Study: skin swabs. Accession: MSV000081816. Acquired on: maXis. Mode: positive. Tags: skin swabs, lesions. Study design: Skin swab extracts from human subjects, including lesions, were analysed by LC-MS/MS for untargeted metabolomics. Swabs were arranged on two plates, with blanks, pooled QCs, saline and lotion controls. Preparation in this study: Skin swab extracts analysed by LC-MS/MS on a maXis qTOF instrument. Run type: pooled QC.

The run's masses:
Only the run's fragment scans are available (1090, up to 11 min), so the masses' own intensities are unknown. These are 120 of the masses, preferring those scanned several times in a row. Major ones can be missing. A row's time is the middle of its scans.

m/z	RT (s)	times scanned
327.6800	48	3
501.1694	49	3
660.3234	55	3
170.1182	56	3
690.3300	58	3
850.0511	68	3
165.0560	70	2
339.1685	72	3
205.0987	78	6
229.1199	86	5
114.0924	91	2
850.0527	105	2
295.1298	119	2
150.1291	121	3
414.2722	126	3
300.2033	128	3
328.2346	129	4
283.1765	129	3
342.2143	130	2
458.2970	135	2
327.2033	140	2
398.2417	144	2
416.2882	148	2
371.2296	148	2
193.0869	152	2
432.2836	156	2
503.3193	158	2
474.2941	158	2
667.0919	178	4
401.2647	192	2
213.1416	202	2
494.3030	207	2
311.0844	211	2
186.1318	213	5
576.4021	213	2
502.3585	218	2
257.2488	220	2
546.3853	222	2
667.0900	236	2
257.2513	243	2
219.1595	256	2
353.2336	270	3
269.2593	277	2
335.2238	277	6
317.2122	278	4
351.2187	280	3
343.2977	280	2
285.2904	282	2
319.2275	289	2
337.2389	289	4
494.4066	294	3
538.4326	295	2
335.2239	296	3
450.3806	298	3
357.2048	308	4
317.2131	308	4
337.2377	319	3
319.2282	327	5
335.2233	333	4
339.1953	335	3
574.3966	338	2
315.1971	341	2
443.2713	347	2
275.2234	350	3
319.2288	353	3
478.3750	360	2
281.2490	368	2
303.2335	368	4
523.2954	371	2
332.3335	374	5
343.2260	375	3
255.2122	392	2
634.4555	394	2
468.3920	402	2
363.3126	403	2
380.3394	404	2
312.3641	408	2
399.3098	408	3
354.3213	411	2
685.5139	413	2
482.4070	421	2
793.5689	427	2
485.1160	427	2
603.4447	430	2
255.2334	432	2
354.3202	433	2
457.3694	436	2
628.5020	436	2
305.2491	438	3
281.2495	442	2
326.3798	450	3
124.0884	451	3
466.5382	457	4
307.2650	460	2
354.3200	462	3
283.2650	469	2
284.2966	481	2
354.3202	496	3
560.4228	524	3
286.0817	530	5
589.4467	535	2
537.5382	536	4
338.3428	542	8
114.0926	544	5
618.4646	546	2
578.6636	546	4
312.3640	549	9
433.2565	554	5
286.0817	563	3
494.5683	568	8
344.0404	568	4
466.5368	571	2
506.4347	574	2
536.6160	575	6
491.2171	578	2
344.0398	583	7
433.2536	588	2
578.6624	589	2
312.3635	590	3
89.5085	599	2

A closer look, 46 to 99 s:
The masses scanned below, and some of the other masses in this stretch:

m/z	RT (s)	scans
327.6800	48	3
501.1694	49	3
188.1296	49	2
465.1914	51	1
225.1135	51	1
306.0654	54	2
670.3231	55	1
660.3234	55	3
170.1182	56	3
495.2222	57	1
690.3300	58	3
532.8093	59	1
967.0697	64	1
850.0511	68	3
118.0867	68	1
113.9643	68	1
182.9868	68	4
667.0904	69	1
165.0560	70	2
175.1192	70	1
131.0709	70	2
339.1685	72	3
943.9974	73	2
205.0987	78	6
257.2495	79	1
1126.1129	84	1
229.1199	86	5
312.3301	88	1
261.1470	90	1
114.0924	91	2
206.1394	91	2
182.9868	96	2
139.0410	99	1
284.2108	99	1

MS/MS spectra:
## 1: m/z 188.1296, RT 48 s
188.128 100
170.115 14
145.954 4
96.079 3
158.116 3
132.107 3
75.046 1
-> Composition C9H18NO3+; not identified further. A better scan would help confirm this.

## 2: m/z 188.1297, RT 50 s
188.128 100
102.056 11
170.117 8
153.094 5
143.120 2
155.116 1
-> Best ion formula, uncertain: C9H18NO3+.
Peak formulas, by exact mass: 188.128: C9H18NO3+ precursor; 170.117: C9H16NO2+ (H2O lost); 102.056: C4H8NO2+ (C5H10O lost)

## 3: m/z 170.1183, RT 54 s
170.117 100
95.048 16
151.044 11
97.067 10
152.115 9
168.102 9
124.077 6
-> Best ion formula, uncertain: C9H16NO2+.

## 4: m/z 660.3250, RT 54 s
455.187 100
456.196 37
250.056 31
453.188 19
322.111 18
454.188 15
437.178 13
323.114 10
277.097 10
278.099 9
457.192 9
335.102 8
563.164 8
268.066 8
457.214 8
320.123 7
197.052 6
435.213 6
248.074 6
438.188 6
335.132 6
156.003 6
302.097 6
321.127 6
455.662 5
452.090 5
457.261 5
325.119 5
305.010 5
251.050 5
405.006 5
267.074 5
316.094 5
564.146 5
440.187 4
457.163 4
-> Ranked ion formulas (unconfirmed): C31H50NO14+ 0.13.

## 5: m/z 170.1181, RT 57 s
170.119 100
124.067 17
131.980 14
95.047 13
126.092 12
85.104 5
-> Best ion formula, uncertain: C9H16NO2+.

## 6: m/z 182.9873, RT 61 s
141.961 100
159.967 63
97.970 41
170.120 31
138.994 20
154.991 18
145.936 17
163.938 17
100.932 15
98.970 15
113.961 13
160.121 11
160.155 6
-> Reads as iron adduct ion (FeC5H7N2O2+).

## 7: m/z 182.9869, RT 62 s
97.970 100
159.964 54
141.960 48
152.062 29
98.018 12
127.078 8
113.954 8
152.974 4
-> Reads as iron adduct ion (FeC5H7N2O2+).

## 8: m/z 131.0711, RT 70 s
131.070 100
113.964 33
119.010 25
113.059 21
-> Likely formula C6H10O3 ([M+H]+, ion C6H11O3+).

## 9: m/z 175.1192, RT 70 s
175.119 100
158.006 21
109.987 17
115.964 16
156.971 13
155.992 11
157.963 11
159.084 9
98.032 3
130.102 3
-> Best ion formula, uncertain: C6H15N4O2+. A better scan would help confirm this.

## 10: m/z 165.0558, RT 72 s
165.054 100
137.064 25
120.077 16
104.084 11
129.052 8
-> Best ion formula, uncertain: C9H9O3+. A better scan would help confirm this.

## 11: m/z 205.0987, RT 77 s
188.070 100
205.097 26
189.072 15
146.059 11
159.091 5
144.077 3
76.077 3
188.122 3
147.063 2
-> [M+H]+ of C11H12N2O2, probably Tryptophan, NC(Cc1c[nH]c2ccccc12)C(=O)O. Likely class: Indoles and derivatives.
Structure candidates for C11H12N2O2 [M+H]+, most likely first: Tryptophan, NC(Cc1c[nH]c2ccccc12)C(=O)O (0.82); none of these (0.18)
Peak formulas, by exact mass: 205.097: C11H13N2O2+ precursor; 188.070: C11H10NO2+ (NH3 lost); 159.091: C10H11N2+ tryptophan immonium; 146.059: C9H8NO+ (C2H5NO lost)

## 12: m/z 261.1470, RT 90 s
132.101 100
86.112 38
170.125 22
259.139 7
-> [M+H]+ of C11H20N2O5; a weak lead is gamma-Glutamylleucine, CC(C)CC(NC(=O)CCC(N)C(=O)O)C(=O)O or something close to it. Likely class: Carboxylic acids and derivatives. A better scan would help confirm this.
Peak formulas, by exact mass: 132.101: C6H14NO2+ (C5H7NO3 lost)

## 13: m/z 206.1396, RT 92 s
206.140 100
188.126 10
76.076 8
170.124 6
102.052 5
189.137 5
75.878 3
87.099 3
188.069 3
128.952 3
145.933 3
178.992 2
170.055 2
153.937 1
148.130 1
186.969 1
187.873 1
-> Composition C9H20NO4+; not identified further. A better scan would help confirm this.

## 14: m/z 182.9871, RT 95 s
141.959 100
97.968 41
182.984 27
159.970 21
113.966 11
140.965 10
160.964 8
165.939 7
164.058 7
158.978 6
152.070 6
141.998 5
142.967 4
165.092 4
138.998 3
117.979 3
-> Reads as iron adduct ion (FeC5H7N2O2+).

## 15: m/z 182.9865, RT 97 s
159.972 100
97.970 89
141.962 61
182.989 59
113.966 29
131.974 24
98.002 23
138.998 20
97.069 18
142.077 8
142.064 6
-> Reads as iron adduct ion (FeC5H7N2O2+).

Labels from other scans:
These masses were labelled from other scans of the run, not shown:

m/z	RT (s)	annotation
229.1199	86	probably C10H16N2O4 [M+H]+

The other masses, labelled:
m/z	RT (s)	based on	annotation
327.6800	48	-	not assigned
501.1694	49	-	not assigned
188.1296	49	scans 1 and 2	probably C9H18NO3+
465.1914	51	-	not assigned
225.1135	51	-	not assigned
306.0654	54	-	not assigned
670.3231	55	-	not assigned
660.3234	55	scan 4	not assigned
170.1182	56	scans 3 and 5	tentatively C9H16NO2+
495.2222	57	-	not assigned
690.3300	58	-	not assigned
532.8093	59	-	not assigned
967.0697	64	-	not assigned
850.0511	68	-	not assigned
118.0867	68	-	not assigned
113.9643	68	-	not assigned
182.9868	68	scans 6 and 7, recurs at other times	probably an iron adduct ion (perhaps background, or a peak's tail)
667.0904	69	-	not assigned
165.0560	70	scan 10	tentatively C9H9O3+
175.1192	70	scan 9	tentatively C6H15N4O2+
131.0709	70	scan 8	probably C6H10O3 [M+H]+
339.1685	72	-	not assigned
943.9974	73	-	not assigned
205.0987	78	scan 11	likely Tryptophan, C11H12N2O2 [M+H]+
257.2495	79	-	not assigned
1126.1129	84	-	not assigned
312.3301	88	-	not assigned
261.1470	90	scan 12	tentatively gamma-Glutamylleucine or an isomer, C11H20N2O5 [M+H]+
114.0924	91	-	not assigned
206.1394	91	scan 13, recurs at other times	probably C9H20NO4+ (perhaps background, or a peak's tail)
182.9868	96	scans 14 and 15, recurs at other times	probably an iron adduct ion (perhaps background, or a peak's tail)
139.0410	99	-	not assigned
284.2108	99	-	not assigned